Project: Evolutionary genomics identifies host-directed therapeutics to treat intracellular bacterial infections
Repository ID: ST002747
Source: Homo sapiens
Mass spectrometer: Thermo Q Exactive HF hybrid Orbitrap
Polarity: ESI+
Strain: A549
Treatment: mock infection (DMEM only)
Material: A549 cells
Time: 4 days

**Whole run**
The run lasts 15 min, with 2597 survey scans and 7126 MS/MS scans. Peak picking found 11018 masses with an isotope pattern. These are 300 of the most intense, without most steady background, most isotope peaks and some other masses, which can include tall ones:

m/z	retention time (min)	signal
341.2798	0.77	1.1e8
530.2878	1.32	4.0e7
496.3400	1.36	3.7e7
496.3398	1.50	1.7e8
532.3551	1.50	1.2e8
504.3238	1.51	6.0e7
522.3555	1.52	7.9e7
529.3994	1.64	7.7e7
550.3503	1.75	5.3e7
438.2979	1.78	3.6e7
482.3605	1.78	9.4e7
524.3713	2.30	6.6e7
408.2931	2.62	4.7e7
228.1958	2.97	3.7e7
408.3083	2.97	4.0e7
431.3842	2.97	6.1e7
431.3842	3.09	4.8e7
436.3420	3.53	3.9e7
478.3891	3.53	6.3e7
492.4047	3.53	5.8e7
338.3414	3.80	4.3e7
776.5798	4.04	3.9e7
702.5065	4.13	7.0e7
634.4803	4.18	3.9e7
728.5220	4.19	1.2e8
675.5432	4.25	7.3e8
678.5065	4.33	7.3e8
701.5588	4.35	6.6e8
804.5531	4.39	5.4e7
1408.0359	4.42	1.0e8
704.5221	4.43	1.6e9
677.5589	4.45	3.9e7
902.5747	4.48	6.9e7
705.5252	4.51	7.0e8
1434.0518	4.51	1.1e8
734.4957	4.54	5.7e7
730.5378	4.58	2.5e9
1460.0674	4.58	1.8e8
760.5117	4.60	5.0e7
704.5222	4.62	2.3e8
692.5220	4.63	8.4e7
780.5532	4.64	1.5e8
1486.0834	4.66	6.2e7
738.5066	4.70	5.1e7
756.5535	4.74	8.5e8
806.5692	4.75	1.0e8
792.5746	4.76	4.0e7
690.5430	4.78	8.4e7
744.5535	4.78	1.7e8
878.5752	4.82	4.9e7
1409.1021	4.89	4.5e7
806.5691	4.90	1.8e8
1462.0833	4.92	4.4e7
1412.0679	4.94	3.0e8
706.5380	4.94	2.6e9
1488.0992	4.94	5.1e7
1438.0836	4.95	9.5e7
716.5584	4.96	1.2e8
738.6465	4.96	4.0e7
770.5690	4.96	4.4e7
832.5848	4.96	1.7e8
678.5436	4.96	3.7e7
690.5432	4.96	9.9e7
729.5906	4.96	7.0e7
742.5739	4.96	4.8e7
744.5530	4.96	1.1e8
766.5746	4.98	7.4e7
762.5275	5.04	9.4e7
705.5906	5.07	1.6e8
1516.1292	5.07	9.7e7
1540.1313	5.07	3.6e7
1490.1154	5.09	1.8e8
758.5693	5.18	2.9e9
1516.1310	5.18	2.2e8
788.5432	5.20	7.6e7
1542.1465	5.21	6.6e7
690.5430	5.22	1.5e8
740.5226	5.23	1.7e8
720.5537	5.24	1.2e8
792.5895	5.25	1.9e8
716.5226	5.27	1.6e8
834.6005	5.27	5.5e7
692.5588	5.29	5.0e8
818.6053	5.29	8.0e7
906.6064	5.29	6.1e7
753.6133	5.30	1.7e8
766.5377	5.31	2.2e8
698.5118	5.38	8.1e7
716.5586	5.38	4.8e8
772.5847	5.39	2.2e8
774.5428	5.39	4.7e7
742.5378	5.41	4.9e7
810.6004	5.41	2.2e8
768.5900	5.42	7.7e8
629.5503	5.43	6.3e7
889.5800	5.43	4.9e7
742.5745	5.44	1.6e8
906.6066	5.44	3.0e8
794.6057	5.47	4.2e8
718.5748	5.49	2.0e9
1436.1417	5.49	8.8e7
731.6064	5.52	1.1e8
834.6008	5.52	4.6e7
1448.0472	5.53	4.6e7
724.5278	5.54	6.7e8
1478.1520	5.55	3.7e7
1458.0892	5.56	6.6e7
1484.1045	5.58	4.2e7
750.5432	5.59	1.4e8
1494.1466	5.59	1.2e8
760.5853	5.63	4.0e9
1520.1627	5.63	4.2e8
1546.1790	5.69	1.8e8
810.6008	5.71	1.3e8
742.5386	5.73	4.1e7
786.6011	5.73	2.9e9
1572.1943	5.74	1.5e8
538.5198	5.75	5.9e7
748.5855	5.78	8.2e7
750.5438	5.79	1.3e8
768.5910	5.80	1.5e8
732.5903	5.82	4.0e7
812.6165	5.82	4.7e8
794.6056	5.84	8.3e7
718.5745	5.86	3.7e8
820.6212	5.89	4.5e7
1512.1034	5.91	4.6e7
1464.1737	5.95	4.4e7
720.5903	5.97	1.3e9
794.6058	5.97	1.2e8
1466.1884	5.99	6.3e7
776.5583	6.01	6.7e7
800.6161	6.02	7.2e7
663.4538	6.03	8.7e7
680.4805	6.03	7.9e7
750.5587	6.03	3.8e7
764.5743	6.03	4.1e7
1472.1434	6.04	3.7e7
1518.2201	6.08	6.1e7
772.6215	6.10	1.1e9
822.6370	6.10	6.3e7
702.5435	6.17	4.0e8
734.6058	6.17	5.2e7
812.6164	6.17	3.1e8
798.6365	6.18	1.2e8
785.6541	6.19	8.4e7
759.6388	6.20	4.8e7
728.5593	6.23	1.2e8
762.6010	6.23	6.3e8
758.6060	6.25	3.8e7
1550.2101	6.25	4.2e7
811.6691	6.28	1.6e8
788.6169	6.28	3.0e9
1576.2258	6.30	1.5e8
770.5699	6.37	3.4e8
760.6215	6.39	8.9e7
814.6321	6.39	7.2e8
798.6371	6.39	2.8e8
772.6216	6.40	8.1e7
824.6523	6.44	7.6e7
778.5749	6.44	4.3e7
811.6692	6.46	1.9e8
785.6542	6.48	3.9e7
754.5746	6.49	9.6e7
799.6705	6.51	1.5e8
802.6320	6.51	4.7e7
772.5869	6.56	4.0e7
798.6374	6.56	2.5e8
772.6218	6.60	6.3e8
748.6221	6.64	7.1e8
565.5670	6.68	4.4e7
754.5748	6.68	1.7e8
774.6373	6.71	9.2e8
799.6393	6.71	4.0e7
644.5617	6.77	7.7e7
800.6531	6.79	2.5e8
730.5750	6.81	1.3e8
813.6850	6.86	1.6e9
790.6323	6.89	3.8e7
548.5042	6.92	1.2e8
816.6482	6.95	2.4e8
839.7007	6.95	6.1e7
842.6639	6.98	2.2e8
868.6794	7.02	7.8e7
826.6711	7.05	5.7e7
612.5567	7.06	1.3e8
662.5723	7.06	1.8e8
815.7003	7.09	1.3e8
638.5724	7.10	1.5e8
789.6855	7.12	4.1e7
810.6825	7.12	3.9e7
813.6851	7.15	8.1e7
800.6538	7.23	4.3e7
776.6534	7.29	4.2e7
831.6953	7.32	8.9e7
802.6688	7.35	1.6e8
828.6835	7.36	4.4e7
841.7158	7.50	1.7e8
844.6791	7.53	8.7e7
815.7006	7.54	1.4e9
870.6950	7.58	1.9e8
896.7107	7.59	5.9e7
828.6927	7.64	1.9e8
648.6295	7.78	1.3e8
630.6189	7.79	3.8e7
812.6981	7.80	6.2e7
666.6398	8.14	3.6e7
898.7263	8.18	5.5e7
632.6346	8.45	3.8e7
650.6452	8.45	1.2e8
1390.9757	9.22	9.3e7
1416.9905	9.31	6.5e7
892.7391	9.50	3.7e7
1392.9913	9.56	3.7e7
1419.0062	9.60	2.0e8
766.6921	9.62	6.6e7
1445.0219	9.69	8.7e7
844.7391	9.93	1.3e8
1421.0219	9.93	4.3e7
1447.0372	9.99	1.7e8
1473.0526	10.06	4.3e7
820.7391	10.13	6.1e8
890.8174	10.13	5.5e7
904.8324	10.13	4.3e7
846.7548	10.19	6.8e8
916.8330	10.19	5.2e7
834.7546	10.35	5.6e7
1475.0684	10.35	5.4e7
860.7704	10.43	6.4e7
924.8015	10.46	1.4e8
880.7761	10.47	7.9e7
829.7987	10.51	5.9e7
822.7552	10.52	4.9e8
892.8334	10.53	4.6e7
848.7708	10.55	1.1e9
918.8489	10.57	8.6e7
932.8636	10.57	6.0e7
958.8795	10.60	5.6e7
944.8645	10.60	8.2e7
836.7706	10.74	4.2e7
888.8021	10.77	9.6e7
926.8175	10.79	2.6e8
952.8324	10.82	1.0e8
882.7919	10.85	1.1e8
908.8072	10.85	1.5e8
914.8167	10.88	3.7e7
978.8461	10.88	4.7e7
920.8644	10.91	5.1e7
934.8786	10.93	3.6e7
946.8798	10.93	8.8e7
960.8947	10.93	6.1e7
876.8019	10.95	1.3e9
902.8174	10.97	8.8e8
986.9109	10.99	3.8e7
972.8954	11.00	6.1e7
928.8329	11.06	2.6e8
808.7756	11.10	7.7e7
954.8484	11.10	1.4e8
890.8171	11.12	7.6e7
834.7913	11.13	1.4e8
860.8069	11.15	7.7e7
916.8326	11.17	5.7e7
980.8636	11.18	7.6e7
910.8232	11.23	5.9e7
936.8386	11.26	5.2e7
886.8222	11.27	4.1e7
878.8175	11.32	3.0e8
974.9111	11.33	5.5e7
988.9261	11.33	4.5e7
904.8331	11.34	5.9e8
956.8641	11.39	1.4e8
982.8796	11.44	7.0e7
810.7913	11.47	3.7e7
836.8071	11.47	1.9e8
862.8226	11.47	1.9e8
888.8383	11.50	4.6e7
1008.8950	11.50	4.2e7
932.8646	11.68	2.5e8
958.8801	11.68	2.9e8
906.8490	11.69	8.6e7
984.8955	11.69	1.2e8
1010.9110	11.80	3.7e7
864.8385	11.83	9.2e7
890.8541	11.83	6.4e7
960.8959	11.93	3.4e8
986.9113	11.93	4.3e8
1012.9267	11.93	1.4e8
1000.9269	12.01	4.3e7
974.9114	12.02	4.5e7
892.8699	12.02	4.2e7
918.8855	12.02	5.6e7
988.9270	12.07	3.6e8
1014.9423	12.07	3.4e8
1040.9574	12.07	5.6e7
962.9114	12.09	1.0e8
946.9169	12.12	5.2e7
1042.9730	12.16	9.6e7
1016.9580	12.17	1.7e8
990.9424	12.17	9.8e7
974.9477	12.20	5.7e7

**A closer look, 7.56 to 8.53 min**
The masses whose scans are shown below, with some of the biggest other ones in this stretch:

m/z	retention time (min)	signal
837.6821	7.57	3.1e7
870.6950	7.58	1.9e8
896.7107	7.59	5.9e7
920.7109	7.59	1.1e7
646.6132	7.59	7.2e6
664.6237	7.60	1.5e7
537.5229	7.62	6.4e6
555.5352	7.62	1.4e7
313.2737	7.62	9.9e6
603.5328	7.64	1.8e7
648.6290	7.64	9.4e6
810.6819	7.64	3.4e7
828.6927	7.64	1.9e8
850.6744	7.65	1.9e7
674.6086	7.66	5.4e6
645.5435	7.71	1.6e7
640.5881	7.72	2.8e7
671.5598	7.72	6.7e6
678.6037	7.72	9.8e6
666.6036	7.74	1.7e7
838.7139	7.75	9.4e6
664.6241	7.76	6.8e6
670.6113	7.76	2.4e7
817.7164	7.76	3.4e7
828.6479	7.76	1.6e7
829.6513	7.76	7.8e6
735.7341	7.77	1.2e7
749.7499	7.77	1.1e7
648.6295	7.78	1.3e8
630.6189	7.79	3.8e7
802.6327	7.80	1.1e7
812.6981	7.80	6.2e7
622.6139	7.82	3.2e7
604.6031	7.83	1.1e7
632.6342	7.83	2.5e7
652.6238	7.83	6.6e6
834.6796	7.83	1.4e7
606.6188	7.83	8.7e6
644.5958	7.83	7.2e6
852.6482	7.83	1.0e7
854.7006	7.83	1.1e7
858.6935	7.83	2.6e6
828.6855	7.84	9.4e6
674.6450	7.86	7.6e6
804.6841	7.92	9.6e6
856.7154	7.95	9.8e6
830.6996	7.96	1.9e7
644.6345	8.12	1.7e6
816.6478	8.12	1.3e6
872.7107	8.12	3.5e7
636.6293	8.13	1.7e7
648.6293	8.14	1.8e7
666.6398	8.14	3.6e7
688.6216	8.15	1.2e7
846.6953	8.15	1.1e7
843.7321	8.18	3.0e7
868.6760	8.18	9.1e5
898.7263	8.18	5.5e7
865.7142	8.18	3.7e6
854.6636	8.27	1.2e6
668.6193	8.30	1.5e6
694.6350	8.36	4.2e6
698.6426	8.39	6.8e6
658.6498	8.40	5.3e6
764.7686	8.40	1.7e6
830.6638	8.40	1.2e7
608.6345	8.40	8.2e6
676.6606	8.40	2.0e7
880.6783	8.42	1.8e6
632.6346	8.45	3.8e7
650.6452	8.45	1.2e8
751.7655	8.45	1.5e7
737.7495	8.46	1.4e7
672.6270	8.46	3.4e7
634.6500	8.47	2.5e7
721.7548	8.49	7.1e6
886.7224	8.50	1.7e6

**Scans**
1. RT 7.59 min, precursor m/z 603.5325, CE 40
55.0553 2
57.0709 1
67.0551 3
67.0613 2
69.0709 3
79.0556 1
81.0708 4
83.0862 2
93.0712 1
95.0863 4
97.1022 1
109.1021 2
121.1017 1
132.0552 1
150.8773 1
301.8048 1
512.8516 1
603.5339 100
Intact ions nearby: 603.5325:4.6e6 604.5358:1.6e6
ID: By mass alone: 121.1017 C9H13+, 109.1021 C8H13+, 97.1022 C7H13+, 95.0863 C7H11+, 83.0862 C6H11+, 81.0708 C6H9+, 67.0551 C5H7+.

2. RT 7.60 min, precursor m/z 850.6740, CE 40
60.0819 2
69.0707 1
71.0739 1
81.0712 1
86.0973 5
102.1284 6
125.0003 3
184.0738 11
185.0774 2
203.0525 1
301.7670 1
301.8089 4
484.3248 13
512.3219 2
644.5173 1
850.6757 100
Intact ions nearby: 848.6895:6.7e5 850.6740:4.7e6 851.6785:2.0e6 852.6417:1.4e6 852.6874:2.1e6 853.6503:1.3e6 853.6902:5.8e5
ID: By mass alone: 102.1284 C6H16N+, 86.0973 C5H12N+, 69.0707 C5H9+.

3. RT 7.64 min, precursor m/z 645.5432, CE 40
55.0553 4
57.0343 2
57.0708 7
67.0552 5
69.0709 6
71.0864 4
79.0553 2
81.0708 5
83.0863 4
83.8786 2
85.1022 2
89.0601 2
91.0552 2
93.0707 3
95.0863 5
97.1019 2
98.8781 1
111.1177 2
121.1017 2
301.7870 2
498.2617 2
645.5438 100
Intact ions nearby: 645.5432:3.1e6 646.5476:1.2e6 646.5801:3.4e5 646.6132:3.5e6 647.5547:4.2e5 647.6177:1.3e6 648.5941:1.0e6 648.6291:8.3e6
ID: Best ion formula, uncertain: C39H74NaO5+.
Assigned peaks:
645.5438: C39H74NaO5+ precursor
121.1017: C9H13+
111.1177: C8H15+
97.1019: C7H13+
95.0863: C7H11+
93.0707: C7H9+
91.0552: C7H7+
85.1022: C6H13+
83.0863: C6H11+
81.0708: C6H9+
79.0553: C6H7+
71.0864: C5H11+
69.0709: C5H9+
67.0552: C5H7+
57.0708: C4H9+
57.0343: C3H5O+
55.0553: C4H7+

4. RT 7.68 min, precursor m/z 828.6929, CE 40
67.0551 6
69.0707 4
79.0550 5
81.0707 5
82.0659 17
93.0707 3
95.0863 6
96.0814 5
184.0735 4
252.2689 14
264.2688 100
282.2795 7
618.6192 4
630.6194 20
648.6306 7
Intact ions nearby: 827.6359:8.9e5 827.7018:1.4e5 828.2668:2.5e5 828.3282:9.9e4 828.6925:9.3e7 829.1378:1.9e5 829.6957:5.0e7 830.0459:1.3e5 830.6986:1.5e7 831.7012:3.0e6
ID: Ion formula C48H94NO9+; adduct and structure open.

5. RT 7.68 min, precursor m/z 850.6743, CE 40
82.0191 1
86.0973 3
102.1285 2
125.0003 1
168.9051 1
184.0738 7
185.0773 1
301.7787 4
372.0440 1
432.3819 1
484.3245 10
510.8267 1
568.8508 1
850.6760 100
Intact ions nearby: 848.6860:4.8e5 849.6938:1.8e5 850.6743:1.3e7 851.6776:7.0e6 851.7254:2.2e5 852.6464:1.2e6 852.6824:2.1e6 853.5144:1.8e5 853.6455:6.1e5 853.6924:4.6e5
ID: Elutes with scan 4, and together they fit one molecule, C48H93NO9, as [M+H]+ there and [M+Na]+ here. From this scan alone: By mass alone: 102.1285 C6H16N+, 86.0973 C5H12N+.

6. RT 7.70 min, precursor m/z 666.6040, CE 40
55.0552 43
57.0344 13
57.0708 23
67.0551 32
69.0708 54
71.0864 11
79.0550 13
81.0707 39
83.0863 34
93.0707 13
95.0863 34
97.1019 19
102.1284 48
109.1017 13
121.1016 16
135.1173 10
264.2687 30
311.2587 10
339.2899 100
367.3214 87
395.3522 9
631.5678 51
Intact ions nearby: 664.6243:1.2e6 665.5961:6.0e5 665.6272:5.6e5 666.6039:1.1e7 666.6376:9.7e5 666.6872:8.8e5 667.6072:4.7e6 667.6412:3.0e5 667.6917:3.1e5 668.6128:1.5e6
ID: Ion formula C41H80NO5+; adduct and structure open. (p = 1.00). Class: Glycerolipids.
Assigned peaks:
631.5678: C41H75O4+ loss of H2O + NH3
135.1173: C10H15+
121.1016: C9H13+
109.1017: C8H13+
97.1019: C7H13+
95.0863: C7H11+
93.0707: C7H9+
83.0863: C6H11+
81.0707: C6H9+
79.0550: C6H7+
71.0864: C5H11+
69.0708: C5H9+
67.0551: C5H7+
57.0708: C4H9+
57.0344: C3H5O+
55.0552: C4H7+

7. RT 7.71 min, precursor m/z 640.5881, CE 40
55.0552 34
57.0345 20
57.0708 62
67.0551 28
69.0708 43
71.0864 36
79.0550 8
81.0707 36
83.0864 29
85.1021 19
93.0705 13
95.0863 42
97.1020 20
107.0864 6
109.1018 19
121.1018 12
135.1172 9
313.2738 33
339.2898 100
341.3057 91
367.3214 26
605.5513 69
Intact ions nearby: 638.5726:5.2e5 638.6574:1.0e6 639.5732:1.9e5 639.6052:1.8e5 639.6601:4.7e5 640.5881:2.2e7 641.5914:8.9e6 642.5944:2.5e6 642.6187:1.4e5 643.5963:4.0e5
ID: Fragments are those of a diacylglycerol. Mass fits DG 18:0_18:1, C39H74O5, as [M+NH4]+.
Assigned peaks:
135.1172: C10H15+
121.1018: C9H13+
109.1018: C8H13+
107.0864: C8H11+
97.1020: C7H13+
95.0863: C7H11+
93.0705: C7H9+
85.1021: C6H13+
83.0864: C6H11+
81.0707: C6H9+
79.0550: C6H7+
71.0864: C5H11+
69.0708: C5H9+
67.0551: C5H7+
57.0708: C4H9+
57.0345: C3H5O+
55.0552: C4H7+

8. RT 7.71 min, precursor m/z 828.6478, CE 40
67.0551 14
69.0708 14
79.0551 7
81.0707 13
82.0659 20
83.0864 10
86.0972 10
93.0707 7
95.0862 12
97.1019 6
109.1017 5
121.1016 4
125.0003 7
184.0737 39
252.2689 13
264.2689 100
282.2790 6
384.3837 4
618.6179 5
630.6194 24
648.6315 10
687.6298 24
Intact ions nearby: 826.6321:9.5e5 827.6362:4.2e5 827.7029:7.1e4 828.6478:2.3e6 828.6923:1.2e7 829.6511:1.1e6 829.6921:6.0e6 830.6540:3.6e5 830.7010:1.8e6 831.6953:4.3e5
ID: Best ion formula, uncertain: C47H91NO8P+. The spectrum may be mixed.

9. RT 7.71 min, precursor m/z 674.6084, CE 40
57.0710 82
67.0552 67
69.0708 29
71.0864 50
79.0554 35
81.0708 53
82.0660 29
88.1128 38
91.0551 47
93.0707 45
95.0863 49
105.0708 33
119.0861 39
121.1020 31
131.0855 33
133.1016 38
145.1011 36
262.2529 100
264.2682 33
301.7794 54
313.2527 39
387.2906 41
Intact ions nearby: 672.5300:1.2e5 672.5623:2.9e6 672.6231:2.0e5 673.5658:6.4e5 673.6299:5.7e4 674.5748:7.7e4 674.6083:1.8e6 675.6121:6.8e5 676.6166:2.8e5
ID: Likely the lipid Cer 41:1;O3 (C41H81NO4, [M+Na]+). This ion alone may not settle the call. (p = 0.73).
Assigned peaks:
264.2682: C16H35NNa+
262.2529: C16H33NNa+
145.1011: C11H13+
133.1016: C10H13+
131.0855: C10H11+
121.1020: C9H13+
119.0861: C9H11+
105.0708: C8H9+
95.0863: C7H11+
93.0707: C7H9+
91.0551: C7H7+
88.1128: C5H14N+
82.0660: C5H8N+
81.0708: C6H9+
79.0554: C6H7+
71.0864: C5H11+
69.0708: C5H9+
67.0552: C5H7+
57.0710: C4H9+

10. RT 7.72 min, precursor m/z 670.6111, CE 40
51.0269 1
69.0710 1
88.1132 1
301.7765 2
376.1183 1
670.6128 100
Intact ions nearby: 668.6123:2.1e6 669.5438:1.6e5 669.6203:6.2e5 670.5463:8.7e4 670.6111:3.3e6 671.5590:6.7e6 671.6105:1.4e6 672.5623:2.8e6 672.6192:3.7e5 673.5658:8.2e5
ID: Ion formula C42H81NNaO3+; adduct and structure open. This ion alone may not settle the call.

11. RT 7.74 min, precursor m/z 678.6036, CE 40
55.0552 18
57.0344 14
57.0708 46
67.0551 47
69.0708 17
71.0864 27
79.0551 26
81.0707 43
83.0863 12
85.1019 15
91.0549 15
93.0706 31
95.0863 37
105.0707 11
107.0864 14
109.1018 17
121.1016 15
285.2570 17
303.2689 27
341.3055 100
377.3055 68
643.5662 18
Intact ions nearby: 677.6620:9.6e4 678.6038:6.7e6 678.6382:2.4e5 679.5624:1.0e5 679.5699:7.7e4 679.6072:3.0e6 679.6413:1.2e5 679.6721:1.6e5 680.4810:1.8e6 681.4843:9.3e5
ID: DG 18:0_21:3, C42H76O5, [M+NH4]+; diacylglycerol by its class-specific fragments.
Assigned peaks:
121.1016: C9H13+
109.1018: C8H13+
107.0864: C8H11+
105.0707: C8H9+
95.0863: C7H11+
93.0706: C7H9+
91.0549: C7H7+
85.1019: C6H13+
83.0863: C6H11+
81.0707: C6H9+
79.0551: C6H7+
71.0864: C5H11+
69.0708: C5H9+
67.0551: C5H7+
57.0708: C4H9+
57.0344: C3H5O+
55.0552: C4H7+

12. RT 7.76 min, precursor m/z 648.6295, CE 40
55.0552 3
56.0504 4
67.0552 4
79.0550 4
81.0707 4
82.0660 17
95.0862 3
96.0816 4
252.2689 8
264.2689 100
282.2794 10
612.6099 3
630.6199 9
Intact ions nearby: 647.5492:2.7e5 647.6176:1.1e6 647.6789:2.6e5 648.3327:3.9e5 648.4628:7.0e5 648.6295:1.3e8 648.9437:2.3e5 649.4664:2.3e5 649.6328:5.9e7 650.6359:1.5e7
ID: The fragments point to ceramide: Cer 18:1;O2/24:1, C42H81NO3, [M+H]+.
Assigned peaks:
82.0660: C5H8N+
79.0550: C6H7+
67.0552: C5H7+
56.0504: C3H6N+

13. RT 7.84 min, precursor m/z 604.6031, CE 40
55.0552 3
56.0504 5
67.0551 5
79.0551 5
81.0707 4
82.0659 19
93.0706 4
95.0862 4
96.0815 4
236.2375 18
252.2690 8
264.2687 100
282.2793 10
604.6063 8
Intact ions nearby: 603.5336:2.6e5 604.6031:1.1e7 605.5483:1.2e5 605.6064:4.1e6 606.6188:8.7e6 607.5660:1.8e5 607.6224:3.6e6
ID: Ion formula C40H78NO2+; adduct and structure open.

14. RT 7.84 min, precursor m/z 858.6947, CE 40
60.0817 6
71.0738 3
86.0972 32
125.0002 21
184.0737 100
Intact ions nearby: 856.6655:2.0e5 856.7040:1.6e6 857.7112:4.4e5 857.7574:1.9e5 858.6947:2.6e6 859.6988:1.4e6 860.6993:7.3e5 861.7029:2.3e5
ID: [M+H]+ of PC 41:1, C49H96NO8P (rule-based lipid annotation).
Assigned peaks:
184.0737: C5H15NO4P+
125.0002: C2H6O4P+
86.0972: C5H12N+
60.0817: C3H10N+

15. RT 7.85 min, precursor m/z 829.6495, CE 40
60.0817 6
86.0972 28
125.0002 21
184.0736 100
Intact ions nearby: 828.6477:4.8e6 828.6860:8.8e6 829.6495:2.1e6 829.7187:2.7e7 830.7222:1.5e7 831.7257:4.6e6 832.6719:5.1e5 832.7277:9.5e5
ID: Likely the lipid PE 42:2 (C47H90NO8P, [M+H]+). The selected precursor is its M+1 isotope peak. (p = 0.81) The spectrum may be mixed.

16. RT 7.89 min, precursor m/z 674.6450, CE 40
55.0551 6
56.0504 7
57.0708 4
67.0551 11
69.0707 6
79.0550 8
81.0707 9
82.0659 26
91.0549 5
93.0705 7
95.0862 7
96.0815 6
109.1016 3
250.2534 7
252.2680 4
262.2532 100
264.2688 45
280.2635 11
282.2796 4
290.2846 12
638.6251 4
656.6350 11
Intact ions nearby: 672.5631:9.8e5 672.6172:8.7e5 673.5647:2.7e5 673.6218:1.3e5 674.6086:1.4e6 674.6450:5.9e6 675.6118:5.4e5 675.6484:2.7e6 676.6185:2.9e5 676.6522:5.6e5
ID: Cer 44:3;O2, C44H83NO3, [M+H]+; ceramide by its class-specific fragments.
Assigned peaks:
96.0815: C6H10N+
95.0862: C7H11+
93.0705: C7H9+
91.0549: C7H7+
82.0659: C5H8N+
81.0707: C6H9+
79.0550: C6H7+
69.0707: C5H9+
67.0551: C5H7+
57.0708: C4H9+
56.0504: C3H6N+
55.0551: C4H7+

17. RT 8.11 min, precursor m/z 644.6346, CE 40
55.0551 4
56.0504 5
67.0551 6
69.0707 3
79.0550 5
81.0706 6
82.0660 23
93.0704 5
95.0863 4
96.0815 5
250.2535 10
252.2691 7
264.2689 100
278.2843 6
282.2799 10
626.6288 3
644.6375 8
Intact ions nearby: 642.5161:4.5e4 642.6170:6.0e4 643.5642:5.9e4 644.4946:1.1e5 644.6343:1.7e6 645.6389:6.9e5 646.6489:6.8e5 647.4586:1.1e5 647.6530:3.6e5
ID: Fragments are those of a ceramide. Mass fits Cer 18:1;O2/25:1, C43H83NO3, as [M+H-H2O]+.
Assigned peaks:
644.6375: C43H82NO2+ precursor
282.2799: C18H36NO+
96.0815: C6H10N+
93.0704: C7H9+
82.0660: C5H8N+
81.0706: C6H9+
79.0550: C6H7+
67.0551: C5H7+
56.0504: C3H6N+

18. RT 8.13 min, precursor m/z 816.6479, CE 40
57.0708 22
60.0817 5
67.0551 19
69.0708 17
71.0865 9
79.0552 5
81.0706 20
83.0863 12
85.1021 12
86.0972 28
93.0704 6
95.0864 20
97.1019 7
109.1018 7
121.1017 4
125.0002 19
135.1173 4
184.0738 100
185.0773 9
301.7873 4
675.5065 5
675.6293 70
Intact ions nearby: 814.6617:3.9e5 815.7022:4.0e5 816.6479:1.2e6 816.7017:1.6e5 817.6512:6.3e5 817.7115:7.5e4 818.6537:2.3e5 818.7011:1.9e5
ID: Ion formula C46H91NO8P+; adduct and structure open. (p = 0.97). Class: Glycerophospholipids.
Assigned peaks:
184.0738: C5H15NO4P+
125.0002: C2H6O4P+
121.1017: C9H13+
109.1018: C8H13+
97.1019: C7H13+
95.0864: C7H11+
93.0704: C7H9+
86.0972: C5H12N+
85.1021: C6H13+
83.0863: C6H11+
81.0706: C6H9+
79.0552: C6H7+
71.0865: C5H11+
69.0708: C5H9+
67.0551: C5H7+
60.0817: C3H10N+
57.0708: C4H9+

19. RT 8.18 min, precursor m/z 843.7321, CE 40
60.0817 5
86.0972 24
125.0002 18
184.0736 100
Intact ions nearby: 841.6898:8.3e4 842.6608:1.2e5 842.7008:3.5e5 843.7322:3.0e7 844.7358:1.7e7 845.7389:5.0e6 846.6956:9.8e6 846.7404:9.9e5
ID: Fragments are those of a sphingomyelin. Mass fits SM 44:1;O2, C49H99N2O6P, as [M+H]+. Sum composition; the individual chains are not resolved.
Assigned peaks:
184.0736: C5H15NO4P+
125.0002: C2H6O4P+
86.0972: C5H12N+
60.0817: C3H10N+

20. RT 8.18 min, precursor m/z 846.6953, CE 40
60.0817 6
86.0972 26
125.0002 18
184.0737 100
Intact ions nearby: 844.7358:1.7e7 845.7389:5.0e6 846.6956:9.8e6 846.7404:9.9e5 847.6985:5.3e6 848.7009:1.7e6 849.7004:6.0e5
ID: Lipid: PC 40:0 (C48H96NO8P, [M+H]+).
Assigned peaks:
184.0737: C5H15NO4P+
125.0002: C2H6O4P+
86.0972: C5H12N+
60.0817: C3H10N+

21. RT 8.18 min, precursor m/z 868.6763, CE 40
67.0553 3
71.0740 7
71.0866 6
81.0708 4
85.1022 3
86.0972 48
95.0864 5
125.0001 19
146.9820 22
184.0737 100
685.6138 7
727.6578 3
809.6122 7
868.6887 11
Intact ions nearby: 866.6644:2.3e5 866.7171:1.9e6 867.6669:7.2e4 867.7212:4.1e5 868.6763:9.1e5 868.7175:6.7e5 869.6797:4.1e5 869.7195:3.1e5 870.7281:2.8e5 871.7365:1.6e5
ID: Comes out with scan 20, and together they fit one molecule, C48H96NO8P, as [M+H]+ there and [M+Na]+ here. So this ion is probably C48H96NNaO8P+.
Assigned peaks:
868.6887: C48H96NNaO8P+ precursor
685.6138: C43H82NaO4+ loss of C5H14NO4P
146.9820: C2H5NaO4P+
95.0864: C7H11+
86.0972: C5H12N+
81.0708: C6H9+
71.0866: C5H11+

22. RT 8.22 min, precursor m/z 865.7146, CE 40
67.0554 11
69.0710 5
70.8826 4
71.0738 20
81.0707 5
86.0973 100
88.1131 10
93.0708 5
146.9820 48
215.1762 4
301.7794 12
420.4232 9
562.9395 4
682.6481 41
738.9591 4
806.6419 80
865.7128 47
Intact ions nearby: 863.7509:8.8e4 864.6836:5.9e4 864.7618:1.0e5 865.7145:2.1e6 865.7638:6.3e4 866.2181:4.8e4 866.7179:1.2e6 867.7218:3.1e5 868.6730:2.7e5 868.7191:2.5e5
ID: Elutes with scan 19, and together they fit one molecule, C49H99N2O6P, as [M+H]+ there and [M+Na]+ here. [M+Na]+ of SM 44:1;O2, C49H99N2O6P. This ion alone may not settle the call. (p = 0.91).
Assigned peaks:
865.7128: C49H99N2NaO6P+ precursor
420.4232: C28H54NO+
215.1762: C11H23N2O2+
93.0708: C7H9+
88.1131: C5H14N+
86.0973: C5H12N+
81.0707: C6H9+
69.0710: C5H9+
67.0554: C5H7+

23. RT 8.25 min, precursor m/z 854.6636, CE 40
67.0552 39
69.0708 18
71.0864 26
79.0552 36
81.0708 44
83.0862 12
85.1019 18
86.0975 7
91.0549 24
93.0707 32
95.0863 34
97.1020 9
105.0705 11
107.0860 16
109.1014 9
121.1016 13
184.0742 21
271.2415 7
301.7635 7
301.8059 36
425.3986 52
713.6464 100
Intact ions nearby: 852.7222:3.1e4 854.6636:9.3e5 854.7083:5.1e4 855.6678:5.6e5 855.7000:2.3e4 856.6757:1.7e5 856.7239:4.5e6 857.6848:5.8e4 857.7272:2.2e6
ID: Ion formula C49H93NO8P+; adduct and structure open. (p = 0.99). Class: Glycerophospholipids.
Assigned peaks:
713.6464: C47H85O4+ loss of C2H8NO4P
184.0742: C5H15NO4P+
121.1016: C9H13+
109.1014: C8H13+
107.0860: C8H11+
105.0705: C8H9+
97.1020: C7H13+
95.0863: C7H11+
93.0707: C7H9+
91.0549: C7H7+
86.0975: C5H12N+
85.1019: C6H13+
83.0862: C6H11+
81.0708: C6H9+
79.0552: C6H7+
71.0864: C5H11+
69.0708: C5H9+
67.0552: C5H7+

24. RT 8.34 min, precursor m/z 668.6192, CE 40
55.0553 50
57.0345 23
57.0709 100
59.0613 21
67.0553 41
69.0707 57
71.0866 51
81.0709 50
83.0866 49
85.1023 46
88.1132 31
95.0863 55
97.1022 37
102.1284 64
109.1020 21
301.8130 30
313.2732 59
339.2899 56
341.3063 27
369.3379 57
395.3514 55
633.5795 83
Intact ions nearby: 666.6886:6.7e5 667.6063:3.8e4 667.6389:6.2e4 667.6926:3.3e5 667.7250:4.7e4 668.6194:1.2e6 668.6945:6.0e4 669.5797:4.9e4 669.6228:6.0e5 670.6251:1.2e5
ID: Ion formula C41H82NO5+; adduct and structure open. (p = 1.00). Class: Glycerolipids.
Assigned peaks:
369.3379: C23H45O3+
341.3063: C21H41O3+
109.1020: C8H13+
97.1022: C7H13+
95.0863: C7H11+
85.1023: C6H13+
83.0866: C6H11+
81.0709: C6H9+
71.0866: C5H11+
69.0707: C5H9+
67.0553: C5H7+
57.0709: C4H9+
57.0345: C3H5O+
55.0553: C4H7+

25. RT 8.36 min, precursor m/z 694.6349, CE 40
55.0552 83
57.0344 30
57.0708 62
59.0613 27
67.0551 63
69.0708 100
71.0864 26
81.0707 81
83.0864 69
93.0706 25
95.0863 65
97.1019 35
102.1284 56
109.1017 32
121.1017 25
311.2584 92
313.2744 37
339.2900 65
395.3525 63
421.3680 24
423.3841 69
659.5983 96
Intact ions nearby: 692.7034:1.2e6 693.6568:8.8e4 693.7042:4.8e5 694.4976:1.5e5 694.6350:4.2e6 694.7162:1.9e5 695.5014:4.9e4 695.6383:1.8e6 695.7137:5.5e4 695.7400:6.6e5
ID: Ion formula C43H84NO5+; adduct and structure open. (p = 0.99). Class: Glycerolipids.
Assigned peaks:
121.1017: C9H13+
109.1017: C8H13+
97.1019: C7H13+
95.0863: C7H11+
93.0706: C7H9+
83.0864: C6H11+
81.0707: C6H9+
71.0864: C5H11+
69.0708: C5H9+
67.0551: C5H7+
57.0708: C4H9+
57.0344: C3H5O+
55.0552: C4H7+

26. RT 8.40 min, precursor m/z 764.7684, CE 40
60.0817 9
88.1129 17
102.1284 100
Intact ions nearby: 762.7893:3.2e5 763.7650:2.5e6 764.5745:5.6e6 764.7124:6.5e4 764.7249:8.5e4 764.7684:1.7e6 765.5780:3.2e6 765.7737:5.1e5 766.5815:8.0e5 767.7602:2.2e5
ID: By mass alone: 102.1284 C6H16N+, 88.1129 C5H14N+, 60.0817 C3H10N+. The spectrum may be mixed.

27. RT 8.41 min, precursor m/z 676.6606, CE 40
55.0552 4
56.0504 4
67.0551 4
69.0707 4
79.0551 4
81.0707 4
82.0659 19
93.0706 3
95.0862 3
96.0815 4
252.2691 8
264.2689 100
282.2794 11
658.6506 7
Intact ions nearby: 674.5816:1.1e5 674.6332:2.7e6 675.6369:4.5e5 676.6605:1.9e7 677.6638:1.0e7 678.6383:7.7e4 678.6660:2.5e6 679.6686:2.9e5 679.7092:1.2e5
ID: Lipid: Cer 18:1;O2/26:1 (C44H85NO3, [M+H]+). Double-bond positions are not determined.
Assigned peaks:
96.0815: C6H10N+
82.0659: C5H8N+
79.0551: C6H7+
67.0551: C5H7+
56.0504: C3H6N+

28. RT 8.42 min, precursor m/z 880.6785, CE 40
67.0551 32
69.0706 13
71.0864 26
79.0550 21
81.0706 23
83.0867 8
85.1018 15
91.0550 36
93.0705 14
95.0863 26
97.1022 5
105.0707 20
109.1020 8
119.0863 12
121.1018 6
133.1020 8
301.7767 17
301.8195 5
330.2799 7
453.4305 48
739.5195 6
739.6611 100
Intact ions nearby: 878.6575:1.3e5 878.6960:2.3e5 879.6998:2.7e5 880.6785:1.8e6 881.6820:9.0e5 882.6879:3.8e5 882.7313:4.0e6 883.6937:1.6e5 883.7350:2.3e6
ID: PE 46:4, C51H94NO8P, [M+H]+; phosphatidylethanolamine by its class-specific fragments.
Assigned peaks:
133.1020: C10H13+
121.1018: C9H13+
119.0863: C9H11+
109.1020: C8H13+
105.0707: C8H9+
97.1022: C7H13+
95.0863: C7H11+
93.0705: C7H9+
91.0550: C7H7+
85.1018: C6H13+
83.0867: C6H11+
81.0706: C6H9+
79.0550: C6H7+
71.0864: C5H11+
69.0706: C5H9+
67.0551: C5H7+

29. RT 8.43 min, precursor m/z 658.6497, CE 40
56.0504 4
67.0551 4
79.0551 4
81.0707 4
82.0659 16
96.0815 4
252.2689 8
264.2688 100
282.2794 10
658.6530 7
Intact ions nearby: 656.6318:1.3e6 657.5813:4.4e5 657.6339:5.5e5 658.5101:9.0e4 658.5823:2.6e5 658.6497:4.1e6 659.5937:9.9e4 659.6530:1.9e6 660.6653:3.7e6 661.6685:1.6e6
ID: Elutes with scan 27, and the two masses fit one molecule, C44H85NO3, as [M+H]+ there and [M+H-H2O]+ here. The ion is then C44H84NO2+.

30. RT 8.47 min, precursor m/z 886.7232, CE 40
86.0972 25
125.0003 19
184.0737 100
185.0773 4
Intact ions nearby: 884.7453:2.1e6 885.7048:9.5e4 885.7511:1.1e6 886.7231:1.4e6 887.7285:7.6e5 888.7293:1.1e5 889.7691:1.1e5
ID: Lipid: PC 43:1 (C51H100NO8P, [M+H]+).
Assigned peaks:
184.0737: C5H15NO4P+
125.0003: C2H6O4P+
86.0972: C5H12N+

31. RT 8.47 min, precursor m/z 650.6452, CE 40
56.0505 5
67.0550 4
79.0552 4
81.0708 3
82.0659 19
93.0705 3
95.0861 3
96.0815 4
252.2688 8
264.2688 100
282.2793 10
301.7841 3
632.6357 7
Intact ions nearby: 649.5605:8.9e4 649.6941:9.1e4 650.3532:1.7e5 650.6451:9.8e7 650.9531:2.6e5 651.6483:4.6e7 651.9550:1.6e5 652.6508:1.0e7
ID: ceramide; Cer 18:1;O2/24:0; C42H83NO3; [M+H]+. Double-bond positions are not determined.
Assigned peaks:
96.0815: C6H10N+
82.0659: C5H8N+
56.0505: C3H6N+

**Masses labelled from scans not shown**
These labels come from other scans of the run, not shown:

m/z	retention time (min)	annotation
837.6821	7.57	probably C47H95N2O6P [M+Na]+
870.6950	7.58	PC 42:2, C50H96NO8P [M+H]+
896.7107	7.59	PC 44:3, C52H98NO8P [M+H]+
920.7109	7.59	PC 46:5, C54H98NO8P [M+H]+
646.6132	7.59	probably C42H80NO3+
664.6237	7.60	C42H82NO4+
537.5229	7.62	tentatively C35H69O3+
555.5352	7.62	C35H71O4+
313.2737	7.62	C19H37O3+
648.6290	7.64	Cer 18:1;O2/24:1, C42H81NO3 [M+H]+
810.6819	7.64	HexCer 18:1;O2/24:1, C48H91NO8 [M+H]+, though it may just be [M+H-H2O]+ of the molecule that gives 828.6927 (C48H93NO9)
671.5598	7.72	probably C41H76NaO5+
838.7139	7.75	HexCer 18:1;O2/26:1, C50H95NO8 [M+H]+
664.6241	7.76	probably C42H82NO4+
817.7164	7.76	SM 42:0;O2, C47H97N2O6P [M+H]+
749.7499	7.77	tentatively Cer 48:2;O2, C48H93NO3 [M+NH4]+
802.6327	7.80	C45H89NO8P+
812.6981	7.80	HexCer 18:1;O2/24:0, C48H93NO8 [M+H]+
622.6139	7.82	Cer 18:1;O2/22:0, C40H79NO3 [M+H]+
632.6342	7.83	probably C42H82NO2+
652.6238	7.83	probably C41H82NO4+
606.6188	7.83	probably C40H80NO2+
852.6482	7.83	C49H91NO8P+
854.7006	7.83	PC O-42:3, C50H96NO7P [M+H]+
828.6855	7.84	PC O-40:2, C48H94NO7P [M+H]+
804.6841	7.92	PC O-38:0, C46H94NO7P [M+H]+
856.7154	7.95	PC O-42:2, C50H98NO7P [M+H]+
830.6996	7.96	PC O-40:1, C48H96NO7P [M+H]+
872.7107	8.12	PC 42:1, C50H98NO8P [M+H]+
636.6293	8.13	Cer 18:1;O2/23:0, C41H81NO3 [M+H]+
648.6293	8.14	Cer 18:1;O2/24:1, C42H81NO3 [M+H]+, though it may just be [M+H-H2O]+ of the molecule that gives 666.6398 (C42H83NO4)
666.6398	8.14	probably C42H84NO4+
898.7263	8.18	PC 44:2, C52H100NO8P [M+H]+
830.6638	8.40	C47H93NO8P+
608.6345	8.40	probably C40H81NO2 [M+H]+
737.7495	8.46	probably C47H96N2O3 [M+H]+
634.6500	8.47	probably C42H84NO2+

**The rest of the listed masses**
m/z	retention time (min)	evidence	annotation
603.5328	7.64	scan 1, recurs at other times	unassigned (perhaps background, or a peak's tail)
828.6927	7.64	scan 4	probably C48H94NO9+, which with 850.6744 fits [M+H]+ of C48H93NO9
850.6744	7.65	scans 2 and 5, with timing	probably [M+Na]+ of the molecule that gives 828.6927 (C48H93NO9)
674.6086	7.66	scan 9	likely Cer 41:1;O3, C41H81NO4 [M+Na]+
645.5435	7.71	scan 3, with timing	probably [M+Na]+ of the molecule that gives 640.5881 (DG 18:0_18:1)
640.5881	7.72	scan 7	DG 18:0_18:1, C39H74O5 [M+NH4]+
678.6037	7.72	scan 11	DG 18:0_21:3, C42H76O5 [M+NH4]+
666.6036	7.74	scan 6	C41H80NO5+
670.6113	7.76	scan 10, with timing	probably [M+Na]+ of the molecule that gives 648.6295 (Cer 18:1;O2/24:1)
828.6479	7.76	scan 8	tentatively C47H91NO8P+ (the spectrum may be mixed)
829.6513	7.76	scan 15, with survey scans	probably an isotope peak of 828.6479
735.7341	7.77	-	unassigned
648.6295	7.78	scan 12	Cer 18:1;O2/24:1, C42H81NO3 [M+H]+
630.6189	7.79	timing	probably [M+H-H2O]+ of the molecule that gives 648.6295 (Cer 18:1;O2/24:1)
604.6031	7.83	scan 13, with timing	probably [M+H-H2O]+ of the molecule that gives 622.6139 (Cer 18:1;O2/22:0)
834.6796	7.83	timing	probably [M+Na]+ of the molecule that gives 812.6981 (HexCer 18:1;O2/24:0)
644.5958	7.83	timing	probably [M+Na]+ of the molecule that gives 622.6139 (Cer 18:1;O2/22:0)
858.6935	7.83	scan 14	PC 41:1, C49H96NO8P [M+H]+
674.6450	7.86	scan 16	Cer 44:3;O2, C44H83NO3 [M+H]+
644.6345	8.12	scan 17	Cer 18:1;O2/25:1, C43H83NO3 [M+H-H2O]+
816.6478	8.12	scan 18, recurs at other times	C46H91NO8P+ (perhaps background, or a peak's tail)
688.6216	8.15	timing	probably [M+Na]+ of the molecule that gives 666.6398 (C42H83NO4)
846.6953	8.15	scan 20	PC 40:0, C48H96NO8P [M+H]+
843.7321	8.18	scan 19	SM 44:1;O2, C49H99N2O6P [M+H]+
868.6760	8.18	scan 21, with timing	probably [M+Na]+ of the molecule that gives 846.6953 (PC 40:0)
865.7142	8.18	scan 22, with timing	probably [M+Na]+ of the molecule that gives 843.7321 (SM 44:1;O2)
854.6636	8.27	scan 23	C49H93NO8P+
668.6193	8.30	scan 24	C41H82NO5+
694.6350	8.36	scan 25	C43H84NO5+
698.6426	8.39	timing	probably [M+Na]+ of the molecule that gives 676.6606 (Cer 18:1;O2/26:1)
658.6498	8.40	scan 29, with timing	probably [M+H-H2O]+ of the molecule that gives 676.6606 (Cer 18:1;O2/26:1)
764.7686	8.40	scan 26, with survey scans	probably an isotope peak of 763.7651
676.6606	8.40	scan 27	Cer 18:1;O2/26:1, C44H85NO3 [M+H]+
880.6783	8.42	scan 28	PE 46:4, C51H94NO8P [M+H]+
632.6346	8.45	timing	probably [M+H-H2O]+ of the molecule that gives 650.6452 (Cer 18:1;O2/24:0)
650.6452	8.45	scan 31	Cer 18:1;O2/24:0, C42H83NO3 [M+H]+
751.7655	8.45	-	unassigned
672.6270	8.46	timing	probably [M+Na]+ of the molecule that gives 650.6452 (Cer 18:1;O2/24:0)
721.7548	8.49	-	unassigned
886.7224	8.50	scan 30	PC 43:1, C51H100NO8P [M+H]+

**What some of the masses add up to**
- At 7.64 min, 2 masses probably come from one molecule, C48H93NO9: 828.6927 [M+H]+ and 850.6744 [M+Na]+.
- At 7.72 min, 2 masses probably come from one molecule, DG 18:0_18:1 (C39H74O5): 640.5881 [M+NH4]+ and 645.5435 [M+Na]+.
- At 7.78 min, 3 masses probably come from one molecule, Cer 18:1;O2/24:1 (C42H81NO3): 648.6295 [M+H]+, 670.6113 [M+Na]+ and 630.6189 [M+H-H2O]+.
- At 7.80 min, 2 masses probably come from one molecule, HexCer 18:1;O2/24:0 (C48H93NO8): 812.6981 [M+H]+ and 834.6796 [M+Na]+.
- At 7.82 min, 3 masses probably come from one molecule, Cer 18:1;O2/22:0 (C40H79NO3): 622.6139 [M+H]+, 644.5958 [M+Na]+ and 604.6031 [M+H-H2O]+.
- At 8.14 min, 2 masses probably come from one molecule, C42H83NO4: 666.6398 [M+H]+ and 688.6216 [M+Na]+.
- At 8.15 min, 2 masses probably come from one molecule, PC 40:0 (C48H96NO8P): 846.6953 [M+H]+ and 868.6760 [M+Na]+.
- At 8.18 min, 2 masses probably come from one molecule, SM 44:1;O2 (C49H99N2O6P): 843.7321 [M+H]+ and 865.7142 [M+Na]+.
- At 8.40 min, 3 masses probably come from one molecule, Cer 18:1;O2/26:1 (C44H85NO3): 676.6606 [M+H]+, 698.6426 [M+Na]+ and 658.6498 [M+H-H2O]+.
- At 8.45 min, 3 masses probably come from one molecule, Cer 18:1;O2/24:0 (C42H83NO3): 650.6452 [M+H]+, 672.6270 [M+Na]+ and 632.6346 [M+H-H2O]+.